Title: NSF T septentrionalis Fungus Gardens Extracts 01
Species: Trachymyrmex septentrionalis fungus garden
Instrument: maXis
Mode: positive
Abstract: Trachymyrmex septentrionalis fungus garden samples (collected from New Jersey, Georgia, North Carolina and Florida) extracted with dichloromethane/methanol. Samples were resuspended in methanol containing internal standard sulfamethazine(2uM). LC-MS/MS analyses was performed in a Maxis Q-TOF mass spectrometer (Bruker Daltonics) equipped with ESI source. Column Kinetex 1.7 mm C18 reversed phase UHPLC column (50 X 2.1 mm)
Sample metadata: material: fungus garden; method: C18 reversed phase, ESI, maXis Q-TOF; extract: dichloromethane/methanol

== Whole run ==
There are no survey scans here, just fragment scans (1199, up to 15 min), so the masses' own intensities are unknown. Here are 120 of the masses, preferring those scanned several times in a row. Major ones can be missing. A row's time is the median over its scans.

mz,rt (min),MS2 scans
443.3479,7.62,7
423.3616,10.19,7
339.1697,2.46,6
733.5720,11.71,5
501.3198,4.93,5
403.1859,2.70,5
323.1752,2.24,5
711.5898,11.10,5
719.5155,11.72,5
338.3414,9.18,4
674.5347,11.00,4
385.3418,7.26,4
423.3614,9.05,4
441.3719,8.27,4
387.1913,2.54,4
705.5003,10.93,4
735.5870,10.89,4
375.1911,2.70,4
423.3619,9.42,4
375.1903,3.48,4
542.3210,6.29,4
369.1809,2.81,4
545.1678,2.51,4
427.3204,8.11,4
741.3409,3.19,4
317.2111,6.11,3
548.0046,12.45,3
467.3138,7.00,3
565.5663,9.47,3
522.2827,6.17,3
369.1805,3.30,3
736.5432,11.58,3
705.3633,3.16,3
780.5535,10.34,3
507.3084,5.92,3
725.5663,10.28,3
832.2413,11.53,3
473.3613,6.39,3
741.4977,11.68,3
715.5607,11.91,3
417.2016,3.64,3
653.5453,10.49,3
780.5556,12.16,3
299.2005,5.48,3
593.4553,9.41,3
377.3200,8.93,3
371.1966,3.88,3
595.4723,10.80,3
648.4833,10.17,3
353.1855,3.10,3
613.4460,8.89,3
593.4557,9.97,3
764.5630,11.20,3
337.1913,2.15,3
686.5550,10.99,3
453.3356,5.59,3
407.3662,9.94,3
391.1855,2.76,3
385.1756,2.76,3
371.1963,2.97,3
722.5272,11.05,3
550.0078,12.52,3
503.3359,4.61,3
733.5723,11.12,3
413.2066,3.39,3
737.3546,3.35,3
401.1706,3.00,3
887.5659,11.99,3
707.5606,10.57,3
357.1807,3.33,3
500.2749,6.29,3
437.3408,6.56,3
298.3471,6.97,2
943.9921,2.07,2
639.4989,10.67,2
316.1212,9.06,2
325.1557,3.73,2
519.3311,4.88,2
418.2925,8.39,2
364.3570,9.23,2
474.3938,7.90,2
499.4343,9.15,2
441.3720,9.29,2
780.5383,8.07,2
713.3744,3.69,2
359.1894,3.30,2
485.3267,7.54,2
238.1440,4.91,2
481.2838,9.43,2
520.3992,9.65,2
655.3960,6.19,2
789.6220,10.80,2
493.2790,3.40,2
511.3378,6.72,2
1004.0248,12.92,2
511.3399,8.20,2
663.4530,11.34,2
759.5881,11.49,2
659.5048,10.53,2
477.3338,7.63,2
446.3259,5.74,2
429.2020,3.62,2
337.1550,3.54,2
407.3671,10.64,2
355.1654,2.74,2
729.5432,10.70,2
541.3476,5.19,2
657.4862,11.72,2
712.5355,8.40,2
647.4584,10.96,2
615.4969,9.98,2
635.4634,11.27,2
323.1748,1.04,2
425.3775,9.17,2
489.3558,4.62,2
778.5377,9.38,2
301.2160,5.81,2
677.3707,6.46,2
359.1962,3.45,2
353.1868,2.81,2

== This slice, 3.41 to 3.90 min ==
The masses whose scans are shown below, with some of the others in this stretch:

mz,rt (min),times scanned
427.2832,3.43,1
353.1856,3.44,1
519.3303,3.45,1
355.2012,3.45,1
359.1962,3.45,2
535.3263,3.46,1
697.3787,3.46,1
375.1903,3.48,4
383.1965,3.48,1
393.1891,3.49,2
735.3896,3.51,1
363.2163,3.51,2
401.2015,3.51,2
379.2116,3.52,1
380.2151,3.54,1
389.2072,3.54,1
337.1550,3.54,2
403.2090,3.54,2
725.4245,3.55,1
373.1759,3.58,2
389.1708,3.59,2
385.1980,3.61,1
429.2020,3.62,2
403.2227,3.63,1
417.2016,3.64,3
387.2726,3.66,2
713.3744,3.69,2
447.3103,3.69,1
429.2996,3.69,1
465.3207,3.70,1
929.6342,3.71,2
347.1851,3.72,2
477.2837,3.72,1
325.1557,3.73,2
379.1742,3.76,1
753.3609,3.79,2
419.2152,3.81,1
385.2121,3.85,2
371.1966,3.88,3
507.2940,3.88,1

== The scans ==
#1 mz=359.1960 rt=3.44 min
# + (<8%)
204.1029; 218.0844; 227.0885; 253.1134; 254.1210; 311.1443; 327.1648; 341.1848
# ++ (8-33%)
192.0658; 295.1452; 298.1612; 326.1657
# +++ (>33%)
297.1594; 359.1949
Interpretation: Likely formula C20H26N2O4 ([M+H]+, ion C20H27N2O4+).
Annotated peaks: 192.0658 C10H10NO3+ | 295.1452 C18H19N2O2+ | 297.1594 C18H21N2O2+ | 341.1848 C20H25N2O3+ | 359.1949 C20H27N2O4+ (precursor)

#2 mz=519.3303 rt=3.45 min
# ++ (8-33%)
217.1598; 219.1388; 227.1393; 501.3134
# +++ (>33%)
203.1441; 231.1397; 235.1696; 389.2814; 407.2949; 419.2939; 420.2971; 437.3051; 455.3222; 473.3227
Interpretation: Tentative composition C30H47O7+. This scan alone may not settle the call.

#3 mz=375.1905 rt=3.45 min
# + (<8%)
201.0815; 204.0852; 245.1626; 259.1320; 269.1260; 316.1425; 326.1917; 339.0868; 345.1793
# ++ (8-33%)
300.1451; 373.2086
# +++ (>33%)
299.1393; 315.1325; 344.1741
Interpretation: Likely formula C20H26N2O5 ([M+H]+, ion C20H27N2O5+).
Annotated peaks: 259.1320 C16H19O3+ | 299.1393 C17H19N2O3+ | 315.1325 C17H19N2O4+ | 344.1741 C19H24N2O4+•

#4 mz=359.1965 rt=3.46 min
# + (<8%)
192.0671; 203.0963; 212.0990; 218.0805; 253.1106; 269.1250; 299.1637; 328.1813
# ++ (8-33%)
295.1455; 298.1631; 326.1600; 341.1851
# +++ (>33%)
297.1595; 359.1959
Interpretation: Likely formula C20H26N2O4 ([M+H]+, ion C20H27N2O4+).
Annotated peaks: 297.1595 C18H21N2O2+ | 341.1851 C20H25N2O3+ | 359.1959 C20H27N2O4+ (precursor)

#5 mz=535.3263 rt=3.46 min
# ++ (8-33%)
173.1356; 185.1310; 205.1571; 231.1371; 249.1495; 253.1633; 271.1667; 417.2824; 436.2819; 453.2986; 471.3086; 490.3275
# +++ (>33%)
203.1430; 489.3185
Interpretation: Ion formula C30H47O8+; adduct and structure open.
Annotated peaks: 203.1430 C14H19O+ | 231.1371 C15H19O2+ | 253.1633 C11H25O6+ | 417.2824 C22H41O7+ | 436.2819 C25H40O6+• | 453.2986 C29H41O4+ | 471.3086 C29H43O5+ | 489.3185 C29H45O6+ | 490.3275 C29H46O6+•

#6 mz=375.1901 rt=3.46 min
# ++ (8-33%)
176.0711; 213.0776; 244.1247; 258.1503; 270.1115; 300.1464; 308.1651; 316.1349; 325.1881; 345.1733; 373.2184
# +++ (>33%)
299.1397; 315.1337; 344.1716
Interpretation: Tentatively CCC1NC2CC3(C(=O)N(OC)c4cc(OC)ccc43)C3OCC2C1C3O or a related isomer (C20H26N2O5, [M+H]+). This scan alone may not settle the call.
Chance of each structure for C20H26N2O5 [M+H]+: 0.35 CCC1NC2CC3(C(=O)N(OC)c4cc(OC)ccc43)C3OCC2C1C3O | 0.65 none of these
Annotated peaks: 176.0711 C10H10NO2+ | 213.0776 C13H11NO2+• | 244.1247 C19H16+• | 270.1115 C16H16NO3+ | 299.1397 C17H19N2O3+ | 300.1464 C17H20N2O3+• | 315.1337 C17H19N2O4+ | 344.1716 C19H24N2O4+•

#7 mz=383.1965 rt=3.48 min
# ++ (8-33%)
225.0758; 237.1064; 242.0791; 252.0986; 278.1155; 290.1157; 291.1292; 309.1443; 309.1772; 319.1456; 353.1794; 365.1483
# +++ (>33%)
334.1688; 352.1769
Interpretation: Tentative composition C22H27N2O4+.

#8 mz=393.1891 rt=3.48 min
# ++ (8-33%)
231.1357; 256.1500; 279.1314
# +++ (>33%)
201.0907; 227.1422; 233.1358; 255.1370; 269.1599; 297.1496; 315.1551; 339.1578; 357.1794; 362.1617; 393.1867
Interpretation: Neutral losses: 3 H2O to 339.1578, C6H10O5 to 231.1357.

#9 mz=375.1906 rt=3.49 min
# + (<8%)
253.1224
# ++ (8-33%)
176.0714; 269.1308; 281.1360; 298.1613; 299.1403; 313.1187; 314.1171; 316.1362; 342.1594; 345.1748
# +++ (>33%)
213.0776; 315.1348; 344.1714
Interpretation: Tentatively CCC1NC2CC3(C(=O)N(OC)c4cc(OC)ccc43)C3OCC2C1C3O or a related isomer (C20H26N2O5, [M+H]+). Class: Gelsemium alkaloids.
Chance of each structure for C20H26N2O5 [M+H]+: 0.43 CCC1NC2CC3(C(=O)N(OC)c4cc(OC)ccc43)C3OCC2C1C3O | 0.57 none of these
Annotated peaks: 176.0714 C10H10NO2+ | 213.0776 C13H11NO2+• | 253.1224 C17H17O2+ | 313.1187 C17H17N2O4+ | 315.1348 C17H19N2O4+ | 344.1714 C19H24N2O4+•

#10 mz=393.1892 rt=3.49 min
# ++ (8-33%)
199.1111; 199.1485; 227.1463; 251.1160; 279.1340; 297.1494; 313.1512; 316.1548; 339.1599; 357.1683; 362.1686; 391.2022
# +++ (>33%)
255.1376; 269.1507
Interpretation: Tentative composition C21H29O7+. This scan alone may not settle the call.
Annotated peaks: 199.1111 C14H15O+ | 199.1485 C15H19+ | 255.1376 C17H19O2+ | 297.1494 C19H21O3+ | 339.1599 C21H23O4+ | 357.1683 C21H25O5+

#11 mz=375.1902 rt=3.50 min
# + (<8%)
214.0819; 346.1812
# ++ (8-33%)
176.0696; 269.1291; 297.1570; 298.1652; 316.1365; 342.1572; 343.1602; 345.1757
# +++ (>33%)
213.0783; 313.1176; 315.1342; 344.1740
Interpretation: Tentatively CCC1NC2CC3(C(=O)N(OC)c4cc(OC)ccc43)C3OCC2C1C3O or a related isomer (C20H26N2O5, [M+H]+). Class: Gelsemium alkaloids.
Chance of each structure for C20H26N2O5 [M+H]+: 0.23 CCC1NC2CC3(C(=O)N(OC)c4cc(OC)ccc43)C3OCC2C1C3O | 0.77 none of these
Annotated peaks: 176.0696 C10H10NO2+ | 213.0783 C13H11NO2+• | 269.1291 C16H17N2O2+ | 298.1652 C15H24NO5+ | 313.1176 C17H17N2O4+ | 315.1342 C17H19N2O4+ | 342.1572 C19H22N2O4+• | 344.1740 C19H24N2O4+•

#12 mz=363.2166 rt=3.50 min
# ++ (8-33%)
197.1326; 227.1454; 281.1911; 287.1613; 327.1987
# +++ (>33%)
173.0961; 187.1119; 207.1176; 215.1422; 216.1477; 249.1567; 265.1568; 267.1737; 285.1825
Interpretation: Tentative composition C21H31O5+. This ion alone may not settle the call.

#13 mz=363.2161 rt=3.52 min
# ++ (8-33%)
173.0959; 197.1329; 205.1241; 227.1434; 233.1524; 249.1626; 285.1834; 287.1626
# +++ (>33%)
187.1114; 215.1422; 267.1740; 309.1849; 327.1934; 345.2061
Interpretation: Ion formula C21H31O5+; adduct and structure open.
Annotated peaks: 173.0959 C12H13O+ | 187.1114 C13H15O+ | 197.1329 C15H17+ | 215.1422 C15H19O+ | 227.1434 C16H19O+ | 233.1524 C15H21O2+ | 249.1626 C19H21+ | 267.1740 C19H23O+ | 285.1834 C19H25O2+ | 287.1626 C18H23O3+ | 309.1849 C21H25O2+ | 345.2061 C21H29O4+

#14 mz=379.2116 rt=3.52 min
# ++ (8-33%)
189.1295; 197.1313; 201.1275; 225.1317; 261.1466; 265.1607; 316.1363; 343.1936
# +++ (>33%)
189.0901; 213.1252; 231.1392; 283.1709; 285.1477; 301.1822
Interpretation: Likely formula C21H30O6 ([M+H]+, ion C21H31O6+).

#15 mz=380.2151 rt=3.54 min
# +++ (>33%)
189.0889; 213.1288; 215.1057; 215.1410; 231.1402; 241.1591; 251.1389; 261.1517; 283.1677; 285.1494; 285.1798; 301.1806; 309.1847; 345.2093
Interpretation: Tentative composition C21H31O6+. What was isolated is the M+1 isotope of that ion.

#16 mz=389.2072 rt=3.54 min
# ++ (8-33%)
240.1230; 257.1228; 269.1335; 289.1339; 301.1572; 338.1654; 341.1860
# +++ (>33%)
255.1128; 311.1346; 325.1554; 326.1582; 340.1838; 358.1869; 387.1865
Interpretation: Tentative composition C21H29N2O5+.

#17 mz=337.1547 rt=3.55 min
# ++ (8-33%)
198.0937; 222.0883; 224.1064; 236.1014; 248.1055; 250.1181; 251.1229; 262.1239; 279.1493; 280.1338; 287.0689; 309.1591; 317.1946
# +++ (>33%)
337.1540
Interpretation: Tentative composition C20H21N2O3+.

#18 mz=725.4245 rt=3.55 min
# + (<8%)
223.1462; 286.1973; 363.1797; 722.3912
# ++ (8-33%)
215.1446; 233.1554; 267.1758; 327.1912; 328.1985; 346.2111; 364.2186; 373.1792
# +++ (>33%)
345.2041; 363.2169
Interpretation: Ion formula C42H61O10+; adduct and structure open.
Annotated peaks: 345.2041 C21H29O4+ | 363.1797 C20H27O6+ | 363.2169 C21H31O5+ | 373.1792 C25H25O3+

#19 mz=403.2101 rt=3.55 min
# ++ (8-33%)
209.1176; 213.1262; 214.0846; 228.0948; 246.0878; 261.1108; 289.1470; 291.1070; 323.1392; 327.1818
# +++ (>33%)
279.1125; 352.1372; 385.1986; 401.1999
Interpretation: Neutral losses: H2O to 385.1986.

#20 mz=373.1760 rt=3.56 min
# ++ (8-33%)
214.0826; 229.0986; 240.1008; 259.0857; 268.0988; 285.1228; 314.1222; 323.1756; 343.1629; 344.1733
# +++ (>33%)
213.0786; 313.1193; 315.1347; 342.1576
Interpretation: Likely formula C20H24N2O5 ([M+H]+, ion C20H25N2O5+).
Annotated peaks: 213.0786 C13H11NO2+• | 240.1008 C15H14NO2+ | 259.0857 C17H11N2O+ | 268.0988 C19H12N2+• | 285.1228 C16H17N2O3+ | 313.1193 C17H17N2O4+ | 315.1347 C17H19N2O4+ | 342.1576 C19H22N2O4+• | 344.1733 C19H24N2O4+•

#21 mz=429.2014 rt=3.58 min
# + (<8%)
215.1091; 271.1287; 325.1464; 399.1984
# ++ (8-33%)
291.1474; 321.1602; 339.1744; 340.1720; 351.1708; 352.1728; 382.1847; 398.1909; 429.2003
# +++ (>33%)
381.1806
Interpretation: Tentative composition C23H29N2O6+.
Annotated peaks: 271.1287 C12H19N2O5+ | 291.1474 C16H21NO4+• | 321.1602 C20H21N2O2+ | 351.1708 C21H23N2O3+ | 381.1806 C22H25N2O4+ | 429.2003 C23H29N2O6+ (precursor)

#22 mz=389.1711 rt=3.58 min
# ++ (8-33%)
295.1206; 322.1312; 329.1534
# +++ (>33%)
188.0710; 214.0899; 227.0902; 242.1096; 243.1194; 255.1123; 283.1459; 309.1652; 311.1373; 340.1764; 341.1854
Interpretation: Tentative composition C20H25N2O6+.

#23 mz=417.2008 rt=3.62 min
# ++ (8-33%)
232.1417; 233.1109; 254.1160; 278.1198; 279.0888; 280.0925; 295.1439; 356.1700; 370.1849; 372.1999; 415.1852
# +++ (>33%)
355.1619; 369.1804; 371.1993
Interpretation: Tentative composition C22H29N2O6+.

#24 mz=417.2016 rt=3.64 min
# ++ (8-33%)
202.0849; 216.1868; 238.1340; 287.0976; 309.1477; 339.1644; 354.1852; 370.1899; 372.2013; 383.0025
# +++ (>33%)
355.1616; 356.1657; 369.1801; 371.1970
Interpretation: Tentative composition C22H29N2O6+.

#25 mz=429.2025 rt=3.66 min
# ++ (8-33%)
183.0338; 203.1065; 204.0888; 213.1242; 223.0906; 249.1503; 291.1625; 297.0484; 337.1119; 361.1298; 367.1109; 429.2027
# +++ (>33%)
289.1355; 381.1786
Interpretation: Tentative composition C23H29N2O6+. This scan alone may not settle the call.

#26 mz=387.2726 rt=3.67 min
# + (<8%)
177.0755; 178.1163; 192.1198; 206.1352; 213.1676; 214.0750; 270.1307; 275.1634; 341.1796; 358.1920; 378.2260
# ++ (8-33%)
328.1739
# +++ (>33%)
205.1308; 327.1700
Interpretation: Ion formula C20H36N4NaO2+; adduct and structure open. This scan alone may not settle the call. Much of the strong signal is not assigned to this ion.

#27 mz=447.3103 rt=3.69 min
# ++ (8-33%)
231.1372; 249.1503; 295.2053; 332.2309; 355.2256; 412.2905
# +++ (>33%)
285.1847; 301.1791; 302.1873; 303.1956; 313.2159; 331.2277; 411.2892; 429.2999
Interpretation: Ion formula C27H43O5+; adduct and structure open. Class: Steroids and steroid derivatives.
Chance of each structure: 0.12 C=C(C)CCC(O)C(C)C1CCC2(O)C3=CC(=O)C4CC(O)C(O)CC4(C)C3CCC12C as [M+H]+ | 0.03 Ecdysone, CC(C(O)CCC(C)(C)O)C1CCC2(O)C3=CC(=O)C4CC(O)C(O)CC4(C)C3CCC12C as [M+H-H2O]+ | 0.85 none of these
Annotated peaks: 231.1372 C15H19O2+ | 285.1847 C19H25O2+ | 301.1791 C19H25O3+ | 302.1873 C19H26O3+• | 303.1956 C19H27O3+ | 313.2159 C21H29O2+ | 331.2277 C21H31O3+ | 411.2892 C27H39O3+ | 429.2999 C27H41O4+

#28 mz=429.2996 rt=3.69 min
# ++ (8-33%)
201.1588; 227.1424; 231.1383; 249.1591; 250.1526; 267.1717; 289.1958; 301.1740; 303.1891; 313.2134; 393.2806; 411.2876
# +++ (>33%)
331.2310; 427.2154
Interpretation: Tentative composition C27H41O4+. Much of the strong signal is not assigned to this ion.

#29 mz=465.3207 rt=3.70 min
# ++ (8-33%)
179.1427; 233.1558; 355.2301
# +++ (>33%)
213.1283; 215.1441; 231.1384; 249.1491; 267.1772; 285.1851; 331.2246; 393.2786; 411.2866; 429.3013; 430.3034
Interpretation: [M+H]+ of C27H44O6; best candidate, uncertain: Ecdysone, CC(C(O)CCC(C)(C)O)C1CCC2(O)C3=CC(=O)C4CC(O)C(O)CC4(C)C3CCC12C.

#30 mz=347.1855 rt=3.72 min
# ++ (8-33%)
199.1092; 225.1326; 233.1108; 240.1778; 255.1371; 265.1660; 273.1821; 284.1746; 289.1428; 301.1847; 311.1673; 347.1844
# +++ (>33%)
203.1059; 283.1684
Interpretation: Likely formula C20H26O5 ([M+H]+, ion C20H27O5+).

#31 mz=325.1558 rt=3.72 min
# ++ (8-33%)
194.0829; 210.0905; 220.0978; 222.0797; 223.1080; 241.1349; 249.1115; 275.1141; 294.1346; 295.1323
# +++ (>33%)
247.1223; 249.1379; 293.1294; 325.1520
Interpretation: Tentative composition C19H21N2O3+. This scan alone may not settle the call.
Annotated peaks: 194.0829 C13H10N2+• | 210.0905 C14H12NO+ | 223.1080 C11H15N2O3+ | 247.1223 C17H15N2+ | 249.1379 C17H17N2+ | 293.1294 C18H17N2O2+ | 325.1520 C19H21N2O3+ (precursor)

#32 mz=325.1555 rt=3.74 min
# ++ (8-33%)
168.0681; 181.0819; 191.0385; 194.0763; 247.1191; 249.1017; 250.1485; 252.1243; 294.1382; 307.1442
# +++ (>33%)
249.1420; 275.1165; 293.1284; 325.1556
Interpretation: Tentative composition C19H21N2O3+. This scan alone may not settle the call.

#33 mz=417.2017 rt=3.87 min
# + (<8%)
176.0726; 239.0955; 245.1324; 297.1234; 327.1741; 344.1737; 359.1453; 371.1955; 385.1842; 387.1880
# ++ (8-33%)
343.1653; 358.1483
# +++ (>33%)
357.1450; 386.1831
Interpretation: Likely formula C22H28N2O6 ([M+H]+, ion C22H29N2O6+). Class: Gelsemium alkaloids.
Chance of each structure for C22H28N2O6 [M+H]+: 0.11 CCC1NC2CC3(C(=O)N(OC)c4cc(OC)ccc43)C3OCC2C1C3OC(C)=O (in silico) | 0.06 CCC1(CO)NC2CC3(C(=O)N(OC)c4ccccc43)C3OCC2C1C3OC(C)=O | 0.83 none of these
Annotated peaks: 245.1324 C19H17+ | 297.1234 C17H17N2O3+ | 343.1653 C19H23N2O4+ | 357.1450 C19H21N2O5+ | 371.1955 C21H27N2O4+ | 386.1831 C21H26N2O5+•

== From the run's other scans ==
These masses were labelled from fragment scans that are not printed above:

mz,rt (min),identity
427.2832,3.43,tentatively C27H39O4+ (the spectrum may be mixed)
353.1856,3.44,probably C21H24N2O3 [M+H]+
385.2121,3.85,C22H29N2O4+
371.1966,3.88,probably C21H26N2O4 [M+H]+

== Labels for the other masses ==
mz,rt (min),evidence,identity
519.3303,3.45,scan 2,tentatively C30H47O7+
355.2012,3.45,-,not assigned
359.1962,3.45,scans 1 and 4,probably C20H26N2O4 [M+H]+
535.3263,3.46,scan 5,C30H47O8+
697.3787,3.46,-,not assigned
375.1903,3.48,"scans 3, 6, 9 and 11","tentatively CCC1NC2CC3(C(=O)N(OC)c4cc(OC)ccc43)C3OCC2C1C3O or an isomer, C20H26N2O5 [M+H]+"
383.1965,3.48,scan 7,tentatively C22H27N2O4+
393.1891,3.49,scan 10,tentatively C21H29O7+
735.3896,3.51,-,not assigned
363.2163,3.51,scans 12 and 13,tentatively C21H31O5+
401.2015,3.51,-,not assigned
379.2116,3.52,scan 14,probably C21H30O6 [M+H]+
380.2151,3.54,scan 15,perhaps an isotope peak of C21H31O6+
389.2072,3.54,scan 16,tentatively C21H29N2O5+
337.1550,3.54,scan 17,tentatively C20H21N2O3+
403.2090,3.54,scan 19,not assigned
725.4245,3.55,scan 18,C42H61O10+
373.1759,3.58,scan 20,probably C20H24N2O5 [M+H]+
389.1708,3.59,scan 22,tentatively C20H25N2O6+
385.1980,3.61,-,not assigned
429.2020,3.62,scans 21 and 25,tentatively C23H29N2O6+
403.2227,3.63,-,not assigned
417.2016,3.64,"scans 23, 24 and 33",probably C22H28N2O6 [M+H]+
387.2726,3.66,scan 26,probably C20H36N4NaO2+ (the spectrum may be mixed)
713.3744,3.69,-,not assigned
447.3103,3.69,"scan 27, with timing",probably [M+H-H2O]+ of the molecule that gives 465.3207 (tentatively Ecdysone)
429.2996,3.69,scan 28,tentatively C27H41O4+ (the spectrum may be mixed)
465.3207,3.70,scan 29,"tentatively Ecdysone, C27H44O6 [M+H]+"
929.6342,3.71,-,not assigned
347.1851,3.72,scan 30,probably C20H26O5 [M+H]+
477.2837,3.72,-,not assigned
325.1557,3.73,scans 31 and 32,tentatively C19H21N2O3+
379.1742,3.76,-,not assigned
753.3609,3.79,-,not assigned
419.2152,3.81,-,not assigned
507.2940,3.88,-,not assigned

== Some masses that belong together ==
- At 3.70 min, 2 masses probably come from one molecule, tentatively Ecdysone (C27H44O6): 465.3207 [M+H]+ and 447.3103 [M+H-H2O]+.